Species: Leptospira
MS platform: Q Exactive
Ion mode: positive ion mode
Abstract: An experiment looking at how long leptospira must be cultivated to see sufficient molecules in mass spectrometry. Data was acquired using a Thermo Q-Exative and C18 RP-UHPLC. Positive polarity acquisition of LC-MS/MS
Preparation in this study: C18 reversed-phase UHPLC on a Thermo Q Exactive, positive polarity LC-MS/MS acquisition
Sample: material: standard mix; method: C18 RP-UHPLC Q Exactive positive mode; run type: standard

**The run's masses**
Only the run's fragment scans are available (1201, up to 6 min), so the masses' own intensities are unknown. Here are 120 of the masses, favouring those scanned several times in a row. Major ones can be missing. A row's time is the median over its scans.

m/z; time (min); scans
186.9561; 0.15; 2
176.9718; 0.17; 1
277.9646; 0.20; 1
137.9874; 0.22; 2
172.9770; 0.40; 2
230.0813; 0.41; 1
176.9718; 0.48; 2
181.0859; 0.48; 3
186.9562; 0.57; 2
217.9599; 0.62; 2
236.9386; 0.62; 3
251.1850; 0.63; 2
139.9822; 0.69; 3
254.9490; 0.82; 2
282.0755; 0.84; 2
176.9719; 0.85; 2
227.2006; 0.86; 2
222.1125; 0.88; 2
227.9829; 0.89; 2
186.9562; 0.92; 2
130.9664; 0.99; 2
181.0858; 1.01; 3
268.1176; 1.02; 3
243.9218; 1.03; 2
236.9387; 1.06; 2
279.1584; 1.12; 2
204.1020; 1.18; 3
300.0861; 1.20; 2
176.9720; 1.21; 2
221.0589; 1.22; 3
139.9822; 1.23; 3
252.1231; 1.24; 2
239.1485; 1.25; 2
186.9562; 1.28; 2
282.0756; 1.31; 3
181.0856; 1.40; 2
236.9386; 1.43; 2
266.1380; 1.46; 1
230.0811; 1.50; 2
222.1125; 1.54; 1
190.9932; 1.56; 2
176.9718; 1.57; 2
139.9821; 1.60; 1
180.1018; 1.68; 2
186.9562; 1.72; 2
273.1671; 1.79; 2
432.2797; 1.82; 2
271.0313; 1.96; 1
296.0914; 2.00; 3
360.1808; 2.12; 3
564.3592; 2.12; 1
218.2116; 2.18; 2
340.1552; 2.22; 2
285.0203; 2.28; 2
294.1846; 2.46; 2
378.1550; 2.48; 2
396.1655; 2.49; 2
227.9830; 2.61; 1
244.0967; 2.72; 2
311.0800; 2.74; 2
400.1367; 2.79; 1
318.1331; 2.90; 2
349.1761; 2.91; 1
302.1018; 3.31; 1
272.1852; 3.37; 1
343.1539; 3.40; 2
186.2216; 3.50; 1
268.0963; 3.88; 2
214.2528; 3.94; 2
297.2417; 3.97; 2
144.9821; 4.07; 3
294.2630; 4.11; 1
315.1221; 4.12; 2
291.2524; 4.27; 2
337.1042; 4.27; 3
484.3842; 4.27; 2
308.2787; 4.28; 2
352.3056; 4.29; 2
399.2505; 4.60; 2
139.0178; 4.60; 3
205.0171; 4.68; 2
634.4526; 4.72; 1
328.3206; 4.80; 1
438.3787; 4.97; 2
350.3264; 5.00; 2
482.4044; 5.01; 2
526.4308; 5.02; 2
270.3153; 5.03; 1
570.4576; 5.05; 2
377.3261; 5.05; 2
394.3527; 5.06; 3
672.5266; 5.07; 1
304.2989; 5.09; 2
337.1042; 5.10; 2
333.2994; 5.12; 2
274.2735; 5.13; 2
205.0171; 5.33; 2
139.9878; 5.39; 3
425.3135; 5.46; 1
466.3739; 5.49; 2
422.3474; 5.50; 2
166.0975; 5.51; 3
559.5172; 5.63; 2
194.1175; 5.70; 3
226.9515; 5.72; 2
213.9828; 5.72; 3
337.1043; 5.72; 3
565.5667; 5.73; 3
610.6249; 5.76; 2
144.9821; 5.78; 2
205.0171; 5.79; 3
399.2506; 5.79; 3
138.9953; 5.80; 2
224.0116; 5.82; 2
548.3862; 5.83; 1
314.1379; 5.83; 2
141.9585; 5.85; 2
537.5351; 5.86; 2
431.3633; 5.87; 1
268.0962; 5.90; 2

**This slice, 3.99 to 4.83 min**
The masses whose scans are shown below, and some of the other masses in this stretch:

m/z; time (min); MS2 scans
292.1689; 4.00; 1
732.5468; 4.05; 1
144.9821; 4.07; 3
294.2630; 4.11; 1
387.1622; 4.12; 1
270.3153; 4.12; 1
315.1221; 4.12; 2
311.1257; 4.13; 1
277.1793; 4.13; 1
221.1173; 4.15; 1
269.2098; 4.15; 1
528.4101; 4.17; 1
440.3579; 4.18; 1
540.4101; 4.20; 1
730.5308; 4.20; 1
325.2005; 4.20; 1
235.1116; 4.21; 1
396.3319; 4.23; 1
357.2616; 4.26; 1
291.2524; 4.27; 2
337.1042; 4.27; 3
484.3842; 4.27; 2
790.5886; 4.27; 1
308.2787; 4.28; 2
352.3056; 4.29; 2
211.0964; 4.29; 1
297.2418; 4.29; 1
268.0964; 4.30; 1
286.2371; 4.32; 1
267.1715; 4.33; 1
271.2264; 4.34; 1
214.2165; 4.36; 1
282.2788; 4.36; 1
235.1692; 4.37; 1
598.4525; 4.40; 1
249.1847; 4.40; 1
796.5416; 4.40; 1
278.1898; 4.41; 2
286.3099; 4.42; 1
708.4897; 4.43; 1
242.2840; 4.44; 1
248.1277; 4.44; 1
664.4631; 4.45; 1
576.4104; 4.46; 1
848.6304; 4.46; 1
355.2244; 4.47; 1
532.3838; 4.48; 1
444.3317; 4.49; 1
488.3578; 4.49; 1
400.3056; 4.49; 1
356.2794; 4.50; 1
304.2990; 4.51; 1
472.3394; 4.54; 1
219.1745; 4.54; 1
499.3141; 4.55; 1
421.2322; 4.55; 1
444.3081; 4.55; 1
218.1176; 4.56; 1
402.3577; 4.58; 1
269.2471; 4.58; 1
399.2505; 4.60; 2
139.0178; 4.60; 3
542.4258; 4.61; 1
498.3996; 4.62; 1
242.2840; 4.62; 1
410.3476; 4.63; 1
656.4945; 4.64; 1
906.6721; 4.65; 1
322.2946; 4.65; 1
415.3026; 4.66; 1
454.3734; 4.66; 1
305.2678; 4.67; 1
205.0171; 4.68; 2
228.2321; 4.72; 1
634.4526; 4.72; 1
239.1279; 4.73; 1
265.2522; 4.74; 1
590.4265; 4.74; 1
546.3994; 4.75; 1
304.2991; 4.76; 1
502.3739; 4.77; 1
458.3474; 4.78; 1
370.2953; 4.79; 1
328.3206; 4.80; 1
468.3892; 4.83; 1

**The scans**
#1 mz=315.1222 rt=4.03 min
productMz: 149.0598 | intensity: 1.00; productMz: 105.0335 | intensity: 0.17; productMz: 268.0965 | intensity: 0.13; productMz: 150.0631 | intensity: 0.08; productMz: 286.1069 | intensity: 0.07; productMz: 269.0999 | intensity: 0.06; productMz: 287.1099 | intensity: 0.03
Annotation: Likely Diethylene glycol dibenzoate, O=C(OCCOCCOC(=O)c1ccccc1)c1ccccc1 or a close isomer (C18H18O5, [M+H]+).
Peak formulas, by exact mass: 105.0335: C7H5O+; 149.0598: C9H9O2+
Ranked candidates for C18H18O5 [M+H]+: Diethylene glycol dibenzoate, O=C(OCCOCCOC(=O)c1ccccc1)c1ccccc1 0.42; something else 0.58

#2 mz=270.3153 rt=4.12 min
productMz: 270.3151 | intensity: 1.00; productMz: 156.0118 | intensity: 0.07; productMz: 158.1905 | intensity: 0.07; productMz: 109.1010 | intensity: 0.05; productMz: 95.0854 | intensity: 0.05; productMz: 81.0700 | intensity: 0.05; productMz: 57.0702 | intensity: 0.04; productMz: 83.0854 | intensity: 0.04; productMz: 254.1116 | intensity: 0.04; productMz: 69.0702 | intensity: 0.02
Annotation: Ion formula probably C18H40N+.

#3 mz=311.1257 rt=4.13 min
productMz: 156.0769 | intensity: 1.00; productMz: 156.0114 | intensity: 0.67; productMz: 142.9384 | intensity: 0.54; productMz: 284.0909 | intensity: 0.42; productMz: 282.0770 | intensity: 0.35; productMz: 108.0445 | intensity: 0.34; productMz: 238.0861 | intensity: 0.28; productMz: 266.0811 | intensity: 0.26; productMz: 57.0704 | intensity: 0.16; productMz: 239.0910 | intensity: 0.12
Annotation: Low-mass fragments fit 108.0445 C6H6NO+, 57.0704 C4H9+. No confident formula. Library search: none.

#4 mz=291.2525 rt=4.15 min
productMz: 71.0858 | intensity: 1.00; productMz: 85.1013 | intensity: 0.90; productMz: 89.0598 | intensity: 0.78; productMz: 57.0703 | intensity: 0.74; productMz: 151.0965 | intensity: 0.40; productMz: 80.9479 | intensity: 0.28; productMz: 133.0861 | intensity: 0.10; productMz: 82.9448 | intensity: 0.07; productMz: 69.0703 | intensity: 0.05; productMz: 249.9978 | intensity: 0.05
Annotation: Likely 2-[2-(2-decoxyethoxy)ethoxy]ethanol, CCCCCCCCCCOCCOCCOCCO or a close isomer (C16H34O4, [M+H]+). Class: Organooxygen compounds.
Peak formulas, by exact mass: 57.0703: C4H9+; 69.0703: C5H9+; 71.0858: C5H11+; 85.1013: C6H13+; 151.0965: C6H15O4+

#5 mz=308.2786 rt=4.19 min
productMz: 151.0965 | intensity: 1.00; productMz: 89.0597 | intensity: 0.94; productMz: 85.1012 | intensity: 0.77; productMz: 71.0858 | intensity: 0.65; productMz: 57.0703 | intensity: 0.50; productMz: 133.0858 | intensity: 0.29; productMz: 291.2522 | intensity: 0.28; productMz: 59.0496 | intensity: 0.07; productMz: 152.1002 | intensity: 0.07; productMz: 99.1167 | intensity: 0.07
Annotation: Elutes with scan 4, and the two masses fit one molecule, C16H34O4, as [M+H]+ there and [M+NH4]+ here. That would make the ion C16H38NO4+.
Peak formulas, by exact mass: 57.0703: C4H9+; 59.0496: C3H7O+; 71.0858: C5H11+; 85.1012: C6H13+; 99.1167: C7H15+; 151.0965: C6H15O4+; 291.2522: C16H35O4+
Ranked candidates for C16H34O4 [M+NH4]+: 2-[2-(2-decoxyethoxy)ethoxy]ethanol, CCCCCCCCCCOCCOCCOCCO 0.49; 2-[2-[2-(8-methylnonoxy)ethoxy]ethoxy]ethanol, CC(C)CCCCCCCOCCOCCOCCO 0.14; 2-[2-[2-(3-methylnonoxy)ethoxy]ethoxy]ethanol, CCCCCCC(C)CCOCCOCCOCCO 0.06; 2-[2-[2-(7-methylnonoxy)ethoxy]ethoxy]ethanol, CCC(C)CCCCCCOCCOCCOCCO 0.04; something else 0.27

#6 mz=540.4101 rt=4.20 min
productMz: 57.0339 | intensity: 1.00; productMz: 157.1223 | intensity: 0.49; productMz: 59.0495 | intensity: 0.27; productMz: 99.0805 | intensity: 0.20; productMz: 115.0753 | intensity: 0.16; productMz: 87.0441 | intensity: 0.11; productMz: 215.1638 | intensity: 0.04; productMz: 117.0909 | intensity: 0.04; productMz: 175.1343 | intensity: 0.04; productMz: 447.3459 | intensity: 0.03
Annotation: Ion C27H58NO9+, likely [M+NH4]+ of C27H54O9; structure open. Class: Organooxygen compounds.
Peak formulas, by exact mass: 57.0339: C3H5O+; 59.0495: C3H7O+; 87.0441: C4H7O2+; 99.0805: C6H11O+; 115.0753: C6H11O2+; 117.0909: C6H13O2+; 157.1223: C9H17O2+; 215.1638: C12H23O3+
Ranked candidates for C27H54O9 [M+NH4]+: C=CCOCC(C)OCC(C)OCC(C)OCC(C)OCC(C)OCC(C)OCC(C)OCC(C)O (in silico) 0.19; C=CCOC(C)COC(C)COC(C)COC(C)COC(C)COC(C)COC(C)COC(C)CO (in silico) 0.03; something else 0.78

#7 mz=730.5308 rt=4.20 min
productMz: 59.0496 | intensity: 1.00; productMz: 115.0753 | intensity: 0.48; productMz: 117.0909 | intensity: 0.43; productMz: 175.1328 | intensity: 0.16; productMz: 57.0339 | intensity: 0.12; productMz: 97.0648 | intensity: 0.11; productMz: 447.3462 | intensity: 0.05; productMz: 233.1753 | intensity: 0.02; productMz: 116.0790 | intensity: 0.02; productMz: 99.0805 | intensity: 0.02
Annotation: Ion formula probably C36H76NO13+.
Peak formulas, by exact mass: 57.0339: C3H5O+; 59.0496: C3H7O+; 97.0648: C6H9O+; 115.0753: C6H11O2+; 117.0909: C6H13O2+; 175.1328: C9H19O3+
Ranked candidates for C36H72O13 [M+NH4]+: CC(O)COC(C)COC(C)COC(C)COC(C)COC(C)COC(C)COC(C)COC(C)COC(C)COC(C)COCC1CO1 (in silico) 0.12; something else 0.88

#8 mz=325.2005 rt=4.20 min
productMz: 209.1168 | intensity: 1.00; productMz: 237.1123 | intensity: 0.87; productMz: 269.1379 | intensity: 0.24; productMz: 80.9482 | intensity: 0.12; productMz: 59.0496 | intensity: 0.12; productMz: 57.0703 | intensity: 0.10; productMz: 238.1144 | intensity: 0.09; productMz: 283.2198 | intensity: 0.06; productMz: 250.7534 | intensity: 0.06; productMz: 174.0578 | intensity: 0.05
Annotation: Losses from the precursor: C4H8 to 269.1379. Ranked ion formulas (unconfirmed): C18H29O5+ 0.76. If right, neutral C18H28O5, [M+H]+. Under C18H29O5+: assigned product ions: 269.1379 C14H21O5+, 237.1123 C13H17O4+, 209.1168 C12H17O3+, 59.0496 C3H7O+, 57.0703 C4H9+. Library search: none.

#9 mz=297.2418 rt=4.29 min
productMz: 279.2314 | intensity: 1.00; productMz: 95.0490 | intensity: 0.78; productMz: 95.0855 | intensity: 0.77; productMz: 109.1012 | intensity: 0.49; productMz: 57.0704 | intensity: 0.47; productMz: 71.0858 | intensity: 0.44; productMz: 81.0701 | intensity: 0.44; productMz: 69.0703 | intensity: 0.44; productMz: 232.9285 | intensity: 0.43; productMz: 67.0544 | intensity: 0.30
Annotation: Ion formula C18H33O3+; adduct and structure open.
Peak formulas, by exact mass: 57.0704: C4H9+; 67.0544: C5H7+; 69.0703: C5H9+; 71.0858: C5H11+; 81.0701: C6H9+; 95.0490: C6H7O+; 95.0855: C7H11+; 109.1012: C8H13+; 279.2314: C18H31O2+

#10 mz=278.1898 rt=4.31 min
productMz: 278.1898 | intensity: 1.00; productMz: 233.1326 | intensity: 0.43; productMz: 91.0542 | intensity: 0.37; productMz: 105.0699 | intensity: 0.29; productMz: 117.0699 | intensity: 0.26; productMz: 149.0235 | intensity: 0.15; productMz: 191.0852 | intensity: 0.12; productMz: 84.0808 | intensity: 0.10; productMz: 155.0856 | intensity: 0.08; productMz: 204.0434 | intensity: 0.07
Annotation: Ion formula C20H24N+; adduct and structure open. Class: Dibenzocycloheptenes.
Peak formulas, by exact mass: 84.0808: C5H10N+; 91.0542: C7H7+; 105.0699: C8H9+; 117.0699: C9H9+; 155.0856: C12H11+; 191.0852: C15H11+; 233.1326: C18H17+; 278.1898: C20H24N+ (precursor)

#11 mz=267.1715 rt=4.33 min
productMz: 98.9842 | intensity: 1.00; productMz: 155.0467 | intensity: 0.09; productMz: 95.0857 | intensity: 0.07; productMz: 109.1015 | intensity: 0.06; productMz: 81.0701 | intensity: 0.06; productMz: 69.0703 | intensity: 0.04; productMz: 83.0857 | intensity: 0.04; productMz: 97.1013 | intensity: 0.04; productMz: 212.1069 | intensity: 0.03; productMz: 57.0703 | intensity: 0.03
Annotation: Likely Tributyl phosphate, CCCCOP(=O)(OCCCC)OCCCC (C12H27O4P, [M+H]+). Class: Organic phosphoric acids and derivatives.
Peak formulas, by exact mass: 81.0701: C6H9+; 95.0857: C7H11+; 98.9842: H4O4P+; 109.1015: C8H13+; 155.0467: C4H12O4P+
Ranked candidates for C12H27O4P [M+H]+: Tributyl phosphate, CCCCOP(=O)(OCCCC)OCCCC 0.89; something else 0.11

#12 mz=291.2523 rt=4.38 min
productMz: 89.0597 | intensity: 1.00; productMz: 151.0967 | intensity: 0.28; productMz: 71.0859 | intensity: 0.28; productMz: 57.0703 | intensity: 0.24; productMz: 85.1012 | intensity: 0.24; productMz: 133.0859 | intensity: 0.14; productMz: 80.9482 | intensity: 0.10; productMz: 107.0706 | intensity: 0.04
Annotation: Ion formula C16H35O4+; adduct and structure open. Class: Organooxygen compounds.
Peak formulas, by exact mass: 57.0703: C4H9+; 71.0859: C5H11+; 85.1012: C6H13+; 107.0706: C4H11O3+; 151.0967: C6H15O4+

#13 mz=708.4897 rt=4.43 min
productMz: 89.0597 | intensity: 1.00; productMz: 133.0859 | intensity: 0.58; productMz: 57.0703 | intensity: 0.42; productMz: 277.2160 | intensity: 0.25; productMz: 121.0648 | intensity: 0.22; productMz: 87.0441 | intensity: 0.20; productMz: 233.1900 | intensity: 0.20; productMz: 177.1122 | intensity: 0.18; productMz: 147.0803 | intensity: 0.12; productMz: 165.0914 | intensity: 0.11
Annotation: Likely Octoxynol-11, CC(C)(C)CC(C)(C)c1ccc(OCCOCCOCCOCCOCCOCCOCCOCCOCCOCCOCCO)cc1 (C36H66O12, [M+NH4]+). Class: Benzene and substituted derivatives.
Peak formulas, by exact mass: 57.0703: C4H9+ from *C(C)(C)C; 87.0441: C4H7O2+; 89.0597: C4H9O2+ from *CCOCCO; 121.0648: C8H9O+; 133.0859: C6H13O3+ from *CCOCCOCCO; 147.0803: C10H11O+; 165.0914: C10H13O2+; 177.1122: C8H17O4+ from *CCOCCOCCOCCO; 233.1900: C16H25O+ from *CCOc1ccc(C(C)(C)CC(C)(C)C)cc1; 277.2160: C18H29O2+ from *CCOCCOc1ccc(C(C)(C)CC(C)(C)C)cc1
Ranked candidates for C36H66O12 [M+NH4]+: Octoxynol-11, CC(C)(C)CC(C)(C)c1ccc(OCCOCCOCCOCCOCCOCCOCCOCCOCCOCCOCCO)cc1 0.75; CCCCCCCCc1ccc(OCCOCCOCCOCCOCCOCCOCCOCCOCCOCCOCCO)cc1 0.03; something else 0.22

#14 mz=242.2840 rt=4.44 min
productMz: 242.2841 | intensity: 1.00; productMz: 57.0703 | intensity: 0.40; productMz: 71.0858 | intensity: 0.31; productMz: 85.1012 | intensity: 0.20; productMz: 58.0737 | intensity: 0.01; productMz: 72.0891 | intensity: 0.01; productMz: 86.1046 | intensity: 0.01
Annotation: Ion formula C16H36N+; adduct and structure open. Class: Organonitrogen compounds.
Peak formulas, by exact mass: 57.0703: C4H9+; 71.0858: C5H11+; 85.1012: C6H13+; 242.2841: C16H36N+ (precursor)

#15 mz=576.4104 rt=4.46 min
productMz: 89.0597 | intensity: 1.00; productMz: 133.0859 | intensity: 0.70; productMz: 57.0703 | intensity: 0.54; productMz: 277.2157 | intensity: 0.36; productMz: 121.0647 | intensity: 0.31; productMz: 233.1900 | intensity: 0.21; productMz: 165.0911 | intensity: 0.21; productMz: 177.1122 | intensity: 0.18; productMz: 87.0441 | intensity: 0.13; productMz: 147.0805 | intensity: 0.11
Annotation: [M+NH4]+ of C30H54O9; best candidate, uncertain: Anapoe-X-114, CC(C)(C)CC(C)(C)c1ccc(OCCOCCOCCOCCOCCOCCOCCOCCO)cc1.
Peak formulas, by exact mass: 57.0703: C4H9+; 87.0441: C4H7O2+; 89.0597: C4H9O2+; 121.0647: C8H9O+; 133.0859: C6H13O3+; 147.0805: C10H11O+; 165.0911: C10H13O2+; 177.1122: C8H17O4+; 233.1900: C16H25O+; 277.2157: C18H29O2+
Ranked candidates for C30H54O9 [M+NH4]+: Anapoe-X-114, CC(C)(C)CC(C)(C)c1ccc(OCCOCCOCCOCCOCCOCCOCCOCCO)cc1 0.54; CCCCCCCCc1ccc(OCCOCCOCCOCCOCCOCCOCCOCCO)cc1 0.11; something else 0.35

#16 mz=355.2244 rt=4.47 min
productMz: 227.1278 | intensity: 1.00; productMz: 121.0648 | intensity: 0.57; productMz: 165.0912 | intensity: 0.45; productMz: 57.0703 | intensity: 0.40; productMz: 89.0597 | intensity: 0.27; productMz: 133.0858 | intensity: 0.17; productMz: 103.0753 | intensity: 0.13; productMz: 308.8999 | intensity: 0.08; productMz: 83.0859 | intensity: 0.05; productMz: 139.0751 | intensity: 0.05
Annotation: Low-mass fragments fit 89.0597 C4H9O2+, 83.0859 C6H11+, 57.0703 C4H9+. Commonly read as 89.0597 (polyethylene glycol unit), though other structures fit. No confident formula. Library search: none.

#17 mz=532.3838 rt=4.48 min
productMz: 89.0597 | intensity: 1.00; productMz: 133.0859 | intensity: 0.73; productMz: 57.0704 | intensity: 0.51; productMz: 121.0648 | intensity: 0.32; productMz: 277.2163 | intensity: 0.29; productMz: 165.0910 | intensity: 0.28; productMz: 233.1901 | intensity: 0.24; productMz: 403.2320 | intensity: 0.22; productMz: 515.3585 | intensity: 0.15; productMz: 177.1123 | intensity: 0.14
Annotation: Likely CC(C)(C)CC(C)(C)c1ccc(OCCOCCOCCOCCOCCOCCOCCO)cc1 (C28H50O8, [M+NH4]+). Class: Benzene and substituted derivatives.
Peak formulas, by exact mass: 57.0704: C4H9+ from *C(C)(C)C; 121.0648: C8H9O+; 165.0910: C10H13O2+; 233.1901: C16H25O+ from *CCOc1ccc(C(C)(C)CC(C)(C)C)cc1; 277.2163: C18H29O2+ from *CCOCCOc1ccc(C(C)(C)CC(C)(C)C)cc1; 403.2320: C20H35O8+ from *c1ccc(OCCOCCOCCOCCOCCOCCOCCO)cc1; 515.3585: C28H51O8+
Ranked candidates for C28H50O8 [M+NH4]+: CC(C)(C)CC(C)(C)c1ccc(OCCOCCOCCOCCOCCOCCOCCO)cc1 0.77; something else 0.23

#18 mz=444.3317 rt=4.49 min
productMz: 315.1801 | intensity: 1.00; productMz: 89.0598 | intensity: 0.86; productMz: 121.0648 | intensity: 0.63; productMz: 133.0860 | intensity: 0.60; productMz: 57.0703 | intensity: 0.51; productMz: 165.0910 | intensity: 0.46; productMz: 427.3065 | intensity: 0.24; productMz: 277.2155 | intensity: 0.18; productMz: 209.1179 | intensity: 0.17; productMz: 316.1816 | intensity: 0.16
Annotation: Likely CC(C)(C)CC(C)(C)c1ccc(OCCOCCOCCOCCOCCO)cc1 (C24H42O6, [M+NH4]+). Class: Benzene and substituted derivatives.
Peak formulas, by exact mass: 57.0703: C4H9+ from *C(C)(C)C; 121.0648: C8H9O+; 165.0910: C10H13O2+; 209.1179: C12H17O3+; 315.1801: C16H27O6+ from *c1ccc(OCCOCCOCCOCCOCCO)cc1; 427.3065: C24H43O6+
Ranked candidates for C24H42O6 [M+NH4]+: CC(C)(C)CC(C)(C)c1ccc(OCCOCCOCCOCCOCCO)cc1 0.77; something else 0.23

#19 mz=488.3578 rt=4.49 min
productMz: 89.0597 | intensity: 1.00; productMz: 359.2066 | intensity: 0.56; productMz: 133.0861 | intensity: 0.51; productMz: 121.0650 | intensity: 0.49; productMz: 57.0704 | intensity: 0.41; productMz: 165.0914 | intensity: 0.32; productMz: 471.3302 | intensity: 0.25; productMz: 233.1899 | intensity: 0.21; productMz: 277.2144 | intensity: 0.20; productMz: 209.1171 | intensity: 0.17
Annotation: Likely CC(C)(C)CC(C)(C)c1ccc(OCCOCCOCCOCCOCCOCCO)cc1 (C26H46O7, [M+NH4]+). Class: Benzene and substituted derivatives.
Peak formulas, by exact mass: 57.0704: C4H9+ from *C(C)(C)C; 121.0650: C8H9O+; 165.0914: C10H13O2+; 209.1171: C12H17O3+; 233.1899: C16H25O+ from *CCOc1ccc(C(C)(C)CC(C)(C)C)cc1; 359.2066: C18H31O7+ from *c1ccc(OCCOCCOCCOCCOCCOCCO)cc1; 471.3302: C26H47O7+
Ranked candidates for C26H46O7 [M+NH4]+: CC(C)(C)CC(C)(C)c1ccc(OCCOCCOCCOCCOCCOCCO)cc1 0.78; something else 0.22

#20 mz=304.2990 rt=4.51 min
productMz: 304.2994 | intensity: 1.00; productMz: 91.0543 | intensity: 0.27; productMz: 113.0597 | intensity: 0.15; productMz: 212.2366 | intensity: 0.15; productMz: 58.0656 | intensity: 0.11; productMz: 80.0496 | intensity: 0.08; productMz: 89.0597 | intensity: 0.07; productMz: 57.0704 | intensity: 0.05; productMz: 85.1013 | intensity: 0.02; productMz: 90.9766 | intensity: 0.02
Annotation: [M]+ of C21H38N: Benzododecinium, CCCCCCCCCCCC[N+](C)(C)Cc1ccccc1, or an isomer much like it. Class: Benzene and substituted derivatives.
Peak formulas, by exact mass: 57.0704: C4H9+; 58.0656: C3H8N+; 80.0496: C5H6N+; 85.1013: C6H13+; 91.0543: C7H7+; 212.2366: C14H30N+; 304.2994: C21H38N+ (precursor)

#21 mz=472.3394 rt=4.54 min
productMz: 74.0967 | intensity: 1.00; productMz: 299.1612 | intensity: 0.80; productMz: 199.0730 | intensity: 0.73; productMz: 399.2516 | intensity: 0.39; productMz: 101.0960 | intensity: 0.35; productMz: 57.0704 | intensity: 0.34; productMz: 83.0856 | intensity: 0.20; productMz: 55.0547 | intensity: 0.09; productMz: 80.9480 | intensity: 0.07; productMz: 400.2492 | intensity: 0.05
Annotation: Low-mass fragments fit 83.0856 C6H11+, 74.0967 C4H12N+, 57.0704 C4H9+, 55.0547 C4H7+. Ranked ion formulas (unconfirmed): C22H51NO7P+ 0.09. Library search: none.

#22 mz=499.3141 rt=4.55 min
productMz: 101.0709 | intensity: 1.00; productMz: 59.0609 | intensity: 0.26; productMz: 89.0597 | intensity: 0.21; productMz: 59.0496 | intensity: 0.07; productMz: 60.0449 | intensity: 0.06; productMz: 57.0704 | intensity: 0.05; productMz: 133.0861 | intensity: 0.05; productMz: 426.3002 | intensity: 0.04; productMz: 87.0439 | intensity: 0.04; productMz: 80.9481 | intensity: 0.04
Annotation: Low-mass fragments fit 133.0861 C6H13O3+, 101.0709 C4H9N2O+, 89.0597 C4H9O2+, 60.0449 C2H6NO+, 59.0609 C2H7N2+, 59.0496 C3H7O+, 57.0704 C4H9+. Commonly read as 89.0597 (polyethylene glycol unit), though other structures fit. Ranked ion formulas (unconfirmed): C22H48N2O8P+ 0.10. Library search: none.

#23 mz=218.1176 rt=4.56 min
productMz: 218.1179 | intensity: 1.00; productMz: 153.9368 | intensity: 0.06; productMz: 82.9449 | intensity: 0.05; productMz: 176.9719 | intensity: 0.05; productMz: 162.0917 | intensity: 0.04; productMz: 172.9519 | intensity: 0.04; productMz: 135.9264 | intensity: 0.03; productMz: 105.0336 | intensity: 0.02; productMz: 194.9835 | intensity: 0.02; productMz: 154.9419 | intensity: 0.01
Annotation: No confident formula. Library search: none.

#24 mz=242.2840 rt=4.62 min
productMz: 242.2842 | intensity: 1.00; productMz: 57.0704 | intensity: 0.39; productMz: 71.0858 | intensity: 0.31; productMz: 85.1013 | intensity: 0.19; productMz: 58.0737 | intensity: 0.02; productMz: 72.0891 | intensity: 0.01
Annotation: Ion formula C16H36N+; adduct and structure open. Class: Organonitrogen compounds.
Peak formulas, by exact mass: 57.0704: C4H9+; 71.0858: C5H11+; 85.1013: C6H13+; 242.2842: C16H36N+ (precursor)

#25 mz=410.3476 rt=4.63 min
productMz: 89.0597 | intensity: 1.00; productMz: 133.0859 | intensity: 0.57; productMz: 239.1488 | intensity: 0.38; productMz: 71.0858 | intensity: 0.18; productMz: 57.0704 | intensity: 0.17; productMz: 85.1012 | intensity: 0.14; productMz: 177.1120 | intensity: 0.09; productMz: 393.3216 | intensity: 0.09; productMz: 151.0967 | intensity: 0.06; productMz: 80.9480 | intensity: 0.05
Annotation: [M+NH4]+ of C21H44O6; a weak lead is 2-[2-[2-[2-(2-undecoxyethoxy)ethoxy]ethoxy]ethoxy]ethanol, CCCCCCCCCCCOCCOCCOCCOCCOCCO or something close to it. Class: Organooxygen compounds.
Peak formulas, by exact mass: 57.0704: C4H9+; 71.0858: C5H11+; 85.1012: C6H13+; 151.0967: C6H15O4+; 239.1488: C10H23O6+; 393.3216: C21H45O6+

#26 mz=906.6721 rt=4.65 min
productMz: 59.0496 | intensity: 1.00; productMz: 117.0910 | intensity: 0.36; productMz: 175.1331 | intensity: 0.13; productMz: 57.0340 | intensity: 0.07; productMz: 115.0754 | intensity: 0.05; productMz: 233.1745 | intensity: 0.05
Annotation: Likely CC(O)COC(C)COC(C)COC(C)COC(C)COC(C)COC(C)COC(C)COC(C)COC(C)COC(C)COC(C)COC(C)COC(C)COC(C)CO (C45H92O16, [M+NH4]+). Class: Organooxygen compounds.
Peak formulas, by exact mass: 57.0340: C3H5O+; 59.0496: C3H7O+; 115.0754: C6H11O2+; 117.0910: C6H13O2+; 175.1331: C9H19O3+; 233.1745: C12H25O4+
Ranked candidates for C45H92O16 [M+NH4]+: CC(O)COC(C)COC(C)COC(C)COC(C)COC(C)COC(C)COC(C)COC(C)COC(C)COC(C)COC(C)COC(C)COC(C)COC(C)CO 0.78; something else 0.22

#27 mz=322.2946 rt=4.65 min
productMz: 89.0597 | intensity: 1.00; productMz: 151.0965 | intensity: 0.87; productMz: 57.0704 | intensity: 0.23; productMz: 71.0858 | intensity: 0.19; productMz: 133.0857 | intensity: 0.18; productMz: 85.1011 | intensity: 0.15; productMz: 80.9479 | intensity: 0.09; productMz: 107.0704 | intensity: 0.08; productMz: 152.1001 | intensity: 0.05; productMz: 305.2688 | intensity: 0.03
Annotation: Likely 2-[2-(2-undecoxyethoxy)ethoxy]ethanol, CCCCCCCCCCCOCCOCCOCCO or a close isomer (C17H36O4, [M+NH4]+). Class: Organooxygen compounds.
Peak formulas, by exact mass: 57.0704: C4H9+; 71.0858: C5H11+; 85.1011: C6H13+; 107.0704: C4H11O3+; 151.0965: C6H15O4+

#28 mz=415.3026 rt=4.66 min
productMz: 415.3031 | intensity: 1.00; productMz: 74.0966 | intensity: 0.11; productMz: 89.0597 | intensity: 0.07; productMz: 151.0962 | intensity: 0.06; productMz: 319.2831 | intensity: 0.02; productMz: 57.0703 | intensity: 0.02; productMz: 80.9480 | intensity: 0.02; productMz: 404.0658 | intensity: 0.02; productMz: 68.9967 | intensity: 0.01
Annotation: Appears at about the same time as scan 25, and the two masses fit one molecule, C21H44O6, as [M+NH4]+ there and [M+Na]+ here. So this ion is probably C21H44NaO6+.
Peak formulas, by exact mass: 57.0703: C4H9+; 68.9967: C3HO2+; 151.0962: C6H15O4+; 319.2831: C18H39O4+; 415.3031: C21H44NaO6+ (precursor)

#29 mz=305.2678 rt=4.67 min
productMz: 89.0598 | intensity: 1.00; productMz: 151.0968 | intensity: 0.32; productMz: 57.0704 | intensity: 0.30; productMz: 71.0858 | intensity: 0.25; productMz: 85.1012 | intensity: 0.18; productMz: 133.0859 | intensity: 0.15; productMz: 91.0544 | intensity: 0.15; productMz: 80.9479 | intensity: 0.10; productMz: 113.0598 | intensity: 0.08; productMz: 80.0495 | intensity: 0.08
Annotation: Elutes with scan 27, and together they fit one molecule, C17H36O4, as [M+NH4]+ there and [M+H]+ here. [M+H]+ of C17H36O4; a weak lead is 2-[2-(2-undecoxyethoxy)ethoxy]ethanol, CCCCCCCCCCCOCCOCCOCCO or something close to it. Class: Organooxygen compounds.
Peak formulas, by exact mass: 57.0704: C4H9+; 71.0858: C5H11+; 85.1012: C6H13+; 91.0544: C7H7+; 113.0598: C6H9O2+; 151.0968: C6H15O4+

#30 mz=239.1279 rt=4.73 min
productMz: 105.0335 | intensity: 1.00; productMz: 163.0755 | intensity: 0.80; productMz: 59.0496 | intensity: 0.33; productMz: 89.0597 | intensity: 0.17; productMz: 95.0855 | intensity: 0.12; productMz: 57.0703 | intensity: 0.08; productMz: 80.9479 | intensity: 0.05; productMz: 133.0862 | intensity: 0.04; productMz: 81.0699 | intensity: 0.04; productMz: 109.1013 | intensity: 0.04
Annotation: Ion C13H19O4+, likely [M+H]+ of C13H18O4; structure open.
Peak formulas, by exact mass: 57.0703: C4H9+; 59.0496: C3H7O+; 81.0699: C6H9+; 89.0597: C4H9O2+; 95.0855: C7H11+; 105.0335: C7H5O+; 133.0862: C6H13O3+; 163.0755: C10H11O2+
Ranked candidates for C13H18O4 [M+H]+: 2-[2-(2-methoxyethoxy)ethoxy]-1-phenylethanone, COCCOCCOCC(=O)c1ccccc1 0.14; 1-(2-hydroxypropoxy)propan-2-yl benzoate, CC(O)COCC(C)OC(=O)c1ccccc1 0.09; something else 0.77

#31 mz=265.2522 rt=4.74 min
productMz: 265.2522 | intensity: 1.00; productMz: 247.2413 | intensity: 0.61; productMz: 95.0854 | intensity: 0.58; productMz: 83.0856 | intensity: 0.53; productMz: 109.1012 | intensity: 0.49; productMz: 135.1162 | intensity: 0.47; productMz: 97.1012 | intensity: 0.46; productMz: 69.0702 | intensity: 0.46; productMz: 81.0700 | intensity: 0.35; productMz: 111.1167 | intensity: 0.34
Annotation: C18H34O2, seen as [M+H-H2O]+: FA 18:1. (fatty acid).
Peak formulas, by exact mass: 69.0702: C5H9+; 81.0700: C6H9+; 83.0856: C6H11+; 95.0854: C7H11+; 97.1012: C7H13+; 109.1012: C8H13+; 111.1167: C8H15+; 135.1162: C10H15+; 247.2413: C18H31+; 265.2522: C18H33O+ (precursor)

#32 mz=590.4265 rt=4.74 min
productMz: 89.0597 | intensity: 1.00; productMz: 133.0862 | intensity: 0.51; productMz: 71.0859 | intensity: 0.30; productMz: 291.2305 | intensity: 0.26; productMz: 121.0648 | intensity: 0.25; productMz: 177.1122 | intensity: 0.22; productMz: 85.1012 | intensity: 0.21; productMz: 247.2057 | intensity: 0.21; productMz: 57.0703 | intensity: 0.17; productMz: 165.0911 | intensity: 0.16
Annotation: [M+NH4]+ of C31H56O9; a weak lead is CCCCCCCCCc1ccc(OCCOCCOCCOCCOCCOCCOCCOCCO)cc1 or something close to it. Class: Phenol ethers.
Peak formulas, by exact mass: 57.0703: C4H9+; 71.0859: C5H11+; 85.1012: C6H13+; 121.0648: C8H9O+; 165.0911: C10H13O2+; 247.2057: C17H27O+; 291.2305: C19H31O2+
Ranked candidates for C31H56O9 [M+NH4]+: CCCCCCCCCc1ccc(OCCOCCOCCOCCOCCOCCOCCOCCO)cc1 0.42; CCCCCCC(C)(C)c1ccc(OCCOCCOCCOCCOCCOCCOCCOCCO)cc1 0.07; CCC(C)CCC(CC)c1ccc(OCCOCCOCCOCCOCCOCCOCCOCCO)cc1 0.03; something else 0.48

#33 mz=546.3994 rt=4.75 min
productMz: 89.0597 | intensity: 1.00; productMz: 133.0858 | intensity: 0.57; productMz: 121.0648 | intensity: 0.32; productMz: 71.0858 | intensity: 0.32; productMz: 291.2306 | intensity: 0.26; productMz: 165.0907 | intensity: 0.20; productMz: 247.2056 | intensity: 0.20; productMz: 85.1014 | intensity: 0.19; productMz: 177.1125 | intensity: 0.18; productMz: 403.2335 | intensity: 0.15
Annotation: Level 3: related to the [M+NH4]+ ion of Nonoxynol-9, CCCCCCCCCc1ccc(OCCOCCOCCOCCOCCOCCOCCOCCOCCO)cc1, with -C4H8O2 (-88.0524 Da). That gives C29H52O8 ([M+NH4]+). The link is tentative.
Peak formulas, by exact mass: 71.0858: C5H11+; 85.1014: C6H13+; 121.0648: C8H9O+; 165.0907: C10H13O2+; 247.2056: C17H27O+; 291.2306: C19H31O2+; 403.2335: C20H35O8+

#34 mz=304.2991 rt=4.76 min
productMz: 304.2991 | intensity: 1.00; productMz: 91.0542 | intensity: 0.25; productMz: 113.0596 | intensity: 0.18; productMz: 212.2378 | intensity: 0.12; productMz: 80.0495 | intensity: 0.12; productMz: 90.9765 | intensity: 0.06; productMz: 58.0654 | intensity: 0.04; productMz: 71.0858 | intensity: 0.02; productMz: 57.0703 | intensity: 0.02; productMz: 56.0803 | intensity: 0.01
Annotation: [M]+ of C21H38N: Benzododecinium, CCCCCCCCCCCC[N+](C)(C)Cc1ccccc1, or an isomer much like it. Class: Benzene and substituted derivatives.
Peak formulas, by exact mass: 57.0703: C4H9+; 58.0654: C3H8N+; 71.0858: C5H11+; 80.0495: C5H6N+; 91.0542: C7H7+; 212.2378: C14H30N+; 304.2991: C21H38N+ (precursor)

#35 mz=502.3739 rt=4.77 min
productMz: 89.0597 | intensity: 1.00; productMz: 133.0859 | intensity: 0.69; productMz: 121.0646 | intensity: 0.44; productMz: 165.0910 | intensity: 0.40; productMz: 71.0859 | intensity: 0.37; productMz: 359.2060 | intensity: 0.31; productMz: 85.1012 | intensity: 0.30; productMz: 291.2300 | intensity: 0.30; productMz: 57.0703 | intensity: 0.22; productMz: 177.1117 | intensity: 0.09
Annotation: Ion C27H52NO7+, likely [M+NH4]+ of C27H48O7; structure open. Class: Benzene and substituted derivatives.
Peak formulas, by exact mass: 57.0703: C4H9+; 71.0859: C5H11+; 85.1012: C6H13+; 121.0646: C8H9O+; 165.0910: C10H13O2+; 359.2060: C18H31O7+
Ranked candidates for C27H48O7 [M+NH4]+: CCCCCCC(C)(C)c1ccc(OCCOCCOCCOCCOCCOCCO)cc1 0.21; CCCCCCCCCc1ccc(OCCOCCOCCOCCOCCOCCO)cc1 0.14; something else 0.65

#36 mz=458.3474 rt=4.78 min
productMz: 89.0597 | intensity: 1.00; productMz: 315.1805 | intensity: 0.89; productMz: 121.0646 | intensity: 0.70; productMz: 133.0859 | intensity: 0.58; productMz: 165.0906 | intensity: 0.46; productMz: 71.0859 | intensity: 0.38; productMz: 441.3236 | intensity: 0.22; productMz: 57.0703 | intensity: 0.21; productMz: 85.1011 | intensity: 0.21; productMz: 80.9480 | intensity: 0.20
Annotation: Ion C25H48NO6+, likely [M+NH4]+ of C25H44O6; structure open. Class: Benzene and substituted derivatives.
Peak formulas, by exact mass: 57.0703: C4H9+; 71.0859: C5H11+; 85.1011: C6H13+; 121.0646: C8H9O+; 165.0906: C10H13O2+; 315.1805: C16H27O6+; 441.3236: C25H45O6+
Ranked candidates for C25H44O6 [M+NH4]+: CCCCCCC(C)(C)c1ccc(OCCOCCOCCOCCOCCO)cc1 0.28; CCCCCCCCCc1ccc(OCCOCCOCCOCCOCCO)cc1 0.14; something else 0.58

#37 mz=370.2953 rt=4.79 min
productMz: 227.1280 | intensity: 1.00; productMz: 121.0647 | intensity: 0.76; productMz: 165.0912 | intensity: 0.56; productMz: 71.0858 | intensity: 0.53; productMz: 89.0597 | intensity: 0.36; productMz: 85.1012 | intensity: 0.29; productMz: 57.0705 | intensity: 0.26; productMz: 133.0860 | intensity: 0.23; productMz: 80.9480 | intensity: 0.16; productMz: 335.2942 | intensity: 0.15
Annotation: Ion C21H40NO4+, likely [M+NH4]+ of C21H36O4; structure open. Class: Phenol ethers.
Peak formulas, by exact mass: 57.0705: C4H9+; 71.0858: C5H11+; 85.1012: C6H13+; 121.0647: C8H9O+; 165.0912: C10H13O2+; 227.1280: C12H19O4+

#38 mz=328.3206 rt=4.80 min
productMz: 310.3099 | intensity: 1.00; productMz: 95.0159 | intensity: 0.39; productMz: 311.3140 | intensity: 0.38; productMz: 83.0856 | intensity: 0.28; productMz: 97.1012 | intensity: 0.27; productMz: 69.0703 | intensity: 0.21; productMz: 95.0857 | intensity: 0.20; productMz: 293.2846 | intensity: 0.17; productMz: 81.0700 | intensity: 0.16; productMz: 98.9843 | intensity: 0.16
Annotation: Ion formula C20H42NO2+; adduct and structure open.
Peak formulas, by exact mass: 69.0703: C5H9+; 81.0700: C6H9+; 83.0856: C6H11+; 95.0857: C7H11+; 97.1012: C7H13+; 293.2846: C20H37O+; 310.3099: C20H40NO+

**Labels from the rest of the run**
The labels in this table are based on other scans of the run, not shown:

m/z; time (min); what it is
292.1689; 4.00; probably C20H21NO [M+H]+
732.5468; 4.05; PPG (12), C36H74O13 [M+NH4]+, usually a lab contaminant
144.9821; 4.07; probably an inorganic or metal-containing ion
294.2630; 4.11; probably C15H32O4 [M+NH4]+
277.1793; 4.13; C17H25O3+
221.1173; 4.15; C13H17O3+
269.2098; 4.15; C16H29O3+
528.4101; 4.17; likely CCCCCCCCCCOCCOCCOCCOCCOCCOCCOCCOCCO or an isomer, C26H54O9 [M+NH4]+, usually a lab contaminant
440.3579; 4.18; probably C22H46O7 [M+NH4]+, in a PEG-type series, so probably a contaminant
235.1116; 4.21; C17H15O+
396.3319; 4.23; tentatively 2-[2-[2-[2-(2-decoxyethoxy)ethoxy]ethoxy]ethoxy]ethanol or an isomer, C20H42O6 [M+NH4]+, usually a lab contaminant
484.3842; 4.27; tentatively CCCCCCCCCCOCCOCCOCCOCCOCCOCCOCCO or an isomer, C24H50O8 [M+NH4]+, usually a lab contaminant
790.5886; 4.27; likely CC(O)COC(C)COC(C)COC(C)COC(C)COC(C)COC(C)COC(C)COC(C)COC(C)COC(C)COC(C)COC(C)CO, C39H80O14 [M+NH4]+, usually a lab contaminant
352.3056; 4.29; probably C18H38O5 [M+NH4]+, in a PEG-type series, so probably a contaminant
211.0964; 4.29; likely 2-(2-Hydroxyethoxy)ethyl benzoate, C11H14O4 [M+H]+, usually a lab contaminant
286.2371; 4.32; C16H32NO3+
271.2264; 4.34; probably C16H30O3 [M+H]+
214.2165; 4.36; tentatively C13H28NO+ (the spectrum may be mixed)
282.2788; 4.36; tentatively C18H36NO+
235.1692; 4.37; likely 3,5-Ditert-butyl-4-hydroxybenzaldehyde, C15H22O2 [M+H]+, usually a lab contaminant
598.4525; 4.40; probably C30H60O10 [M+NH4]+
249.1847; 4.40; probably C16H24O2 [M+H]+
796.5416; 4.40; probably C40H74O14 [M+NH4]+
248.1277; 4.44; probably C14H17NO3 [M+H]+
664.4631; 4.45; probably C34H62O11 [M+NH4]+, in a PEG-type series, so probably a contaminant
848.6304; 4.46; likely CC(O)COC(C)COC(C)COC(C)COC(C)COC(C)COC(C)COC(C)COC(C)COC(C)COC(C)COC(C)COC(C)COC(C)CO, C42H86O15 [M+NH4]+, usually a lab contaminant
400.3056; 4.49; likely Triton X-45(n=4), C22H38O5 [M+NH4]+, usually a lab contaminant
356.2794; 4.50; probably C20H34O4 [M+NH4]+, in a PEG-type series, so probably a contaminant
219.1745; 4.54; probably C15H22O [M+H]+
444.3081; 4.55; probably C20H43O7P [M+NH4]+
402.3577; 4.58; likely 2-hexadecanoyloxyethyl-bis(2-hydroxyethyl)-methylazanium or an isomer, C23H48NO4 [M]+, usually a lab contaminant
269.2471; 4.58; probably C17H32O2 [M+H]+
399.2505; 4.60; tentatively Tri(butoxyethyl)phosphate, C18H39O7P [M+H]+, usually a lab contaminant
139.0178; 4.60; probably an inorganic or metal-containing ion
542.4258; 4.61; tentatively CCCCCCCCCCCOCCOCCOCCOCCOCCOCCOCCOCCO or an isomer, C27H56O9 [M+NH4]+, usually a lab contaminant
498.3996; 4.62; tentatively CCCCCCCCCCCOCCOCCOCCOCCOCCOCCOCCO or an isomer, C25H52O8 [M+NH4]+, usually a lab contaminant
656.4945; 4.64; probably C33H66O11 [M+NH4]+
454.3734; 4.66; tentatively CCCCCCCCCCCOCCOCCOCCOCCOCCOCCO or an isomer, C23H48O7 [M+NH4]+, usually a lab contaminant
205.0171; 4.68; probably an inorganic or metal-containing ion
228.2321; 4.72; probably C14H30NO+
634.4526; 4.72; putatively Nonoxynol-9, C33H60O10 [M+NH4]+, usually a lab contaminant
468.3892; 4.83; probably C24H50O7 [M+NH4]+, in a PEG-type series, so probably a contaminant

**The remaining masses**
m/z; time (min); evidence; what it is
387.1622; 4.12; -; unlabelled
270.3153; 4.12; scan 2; tentatively C18H40N+
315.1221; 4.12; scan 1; likely Diethylene glycol dibenzoate or an isomer, C18H18O5 [M+H]+, usually a lab contaminant
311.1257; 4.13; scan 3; unlabelled
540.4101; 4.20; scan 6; probably C27H54O9 [M+NH4]+
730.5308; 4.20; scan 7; tentatively C36H76NO13+
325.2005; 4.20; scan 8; unlabelled
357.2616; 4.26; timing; probably [M+Na]+ of the molecule that gives 352.3056 (C18H38O5), in a PEG-type series, so probably a contaminant
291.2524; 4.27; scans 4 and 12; likely 2-[2-(2-decoxyethoxy)ethoxy]ethanol or an isomer, C16H34O4 [M+H]+, usually a lab contaminant
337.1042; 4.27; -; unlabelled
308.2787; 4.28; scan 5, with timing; probably [M+NH4]+ of the molecule that gives 291.2524 (likely 2-[2-(2-decoxyethoxy)ethoxy]ethanol or an isomer), usually a lab contaminant
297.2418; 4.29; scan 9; C18H33O3+
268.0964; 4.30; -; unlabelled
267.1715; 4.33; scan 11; likely Tributyl phosphate, C12H27O4P [M+H]+, usually a lab contaminant
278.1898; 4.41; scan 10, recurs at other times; C20H24N+ (perhaps background, or a peak's tail)
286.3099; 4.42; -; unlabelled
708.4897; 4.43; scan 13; likely Octoxynol-11, C36H66O12 [M+NH4]+, usually a lab contaminant
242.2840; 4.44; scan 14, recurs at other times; C16H36N+ (perhaps background, or a peak's tail)
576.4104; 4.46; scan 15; tentatively Anapoe-X-114, C30H54O9 [M+NH4]+, usually a lab contaminant
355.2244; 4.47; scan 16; unlabelled
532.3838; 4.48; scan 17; likely CC(C)(C)CC(C)(C)c1ccc(OCCOCCOCCOCCOCCOCCOCCO)cc1, C28H50O8 [M+NH4]+, usually a lab contaminant
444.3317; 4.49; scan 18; likely CC(C)(C)CC(C)(C)c1ccc(OCCOCCOCCOCCOCCO)cc1, C24H42O6 [M+NH4]+, usually a lab contaminant
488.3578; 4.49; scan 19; likely CC(C)(C)CC(C)(C)c1ccc(OCCOCCOCCOCCOCCOCCO)cc1, C26H46O7 [M+NH4]+, usually a lab contaminant
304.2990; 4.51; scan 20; Benzododecinium or an isomer, C21H38N [M]+, usually a lab contaminant
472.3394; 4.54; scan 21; unlabelled
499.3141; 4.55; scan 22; unlabelled
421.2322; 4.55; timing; probably [M+Na]+ of the molecule that gives 399.2505 (tentatively Tri(butoxyethyl)phosphate), usually a lab contaminant
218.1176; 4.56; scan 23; unlabelled
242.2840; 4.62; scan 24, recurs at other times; C16H36N+ (perhaps background, or a peak's tail)
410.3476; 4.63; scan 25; tentatively 2-[2-[2-[2-(2-undecoxyethoxy)ethoxy]ethoxy]ethoxy]ethanol or an isomer, C21H44O6 [M+NH4]+, usually a lab contaminant
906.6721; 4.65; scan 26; likely CC(O)COC(C)COC(C)COC(C)COC(C)COC(C)COC(C)COC(C)COC(C)COC(C)COC(C)COC(C)COC(C)COC(C)COC(C)CO, C45H92O16 [M+NH4]+, usually a lab contaminant
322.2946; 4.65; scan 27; likely 2-[2-(2-undecoxyethoxy)ethoxy]ethanol or an isomer, C17H36O4 [M+NH4]+, usually a lab contaminant
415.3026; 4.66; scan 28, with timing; probably [M+Na]+ of the molecule that gives 410.3476 (C21H44O6), usually a lab contaminant
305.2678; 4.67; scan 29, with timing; probably [M+H]+ of the molecule that gives 322.2946 (likely 2-[2-(2-undecoxyethoxy)ethoxy]ethanol or an isomer), usually a lab contaminant
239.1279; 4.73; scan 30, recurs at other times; probably C13H18O4 [M+H]+ (perhaps background, or a peak's tail)
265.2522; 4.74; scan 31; putatively FA 18:1, C18H34O2 [M+H-H2O]+
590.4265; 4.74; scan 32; tentatively CCCCCCCCCc1ccc(OCCOCCOCCOCCOCCOCCOCCOCCO)cc1 or an isomer, C31H56O9 [M+NH4]+, usually a lab contaminant
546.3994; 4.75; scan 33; probably C29H52O8 [M+NH4]+, in a PEG-type series, so probably a contaminant
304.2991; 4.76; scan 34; Benzododecinium or an isomer, C21H38N [M]+, usually a lab contaminant
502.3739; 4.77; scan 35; probably C27H48O7 [M+NH4]+, in a PEG-type series, so probably a contaminant
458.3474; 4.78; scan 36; probably C25H44O6 [M+NH4]+, in a PEG-type series, so probably a contaminant
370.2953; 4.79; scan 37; probably C21H36O4 [M+NH4]+
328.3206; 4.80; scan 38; C20H42NO2+

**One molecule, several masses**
- At 4.27 min, 2 masses probably come from one molecule, likely 2-[2-(2-decoxyethoxy)ethoxy]ethanol or an isomer (C16H34O4), usually a lab contaminant: 291.2524 [M+H]+ and 308.2787 [M+NH4]+.
- At 4.29 min, 2 masses probably come from one molecule, C18H38O5, in a PEG-type series, so probably a contaminant: 352.3056 [M+NH4]+ and 357.2616 [M+Na]+.
- At 4.60 min, 2 masses probably come from one molecule, tentatively Tri(butoxyethyl)phosphate (C18H39O7P), usually a lab contaminant: 399.2505 [M+H]+ and 421.2322 [M+Na]+.
- At 4.63 min, 2 masses probably come from one molecule, tentatively 2-[2-[2-[2-(2-undecoxyethoxy)ethoxy]ethoxy]ethoxy]ethanol or an isomer (C21H44O6), usually a lab contaminant: 410.3476 [M+NH4]+ and 415.3026 [M+Na]+.
- At 4.65 min, 2 masses probably come from one molecule, likely 2-[2-(2-undecoxyethoxy)ethoxy]ethanol or an isomer (C17H36O4), usually a lab contaminant: 322.2946 [M+NH4]+ and 305.2678 [M+H]+.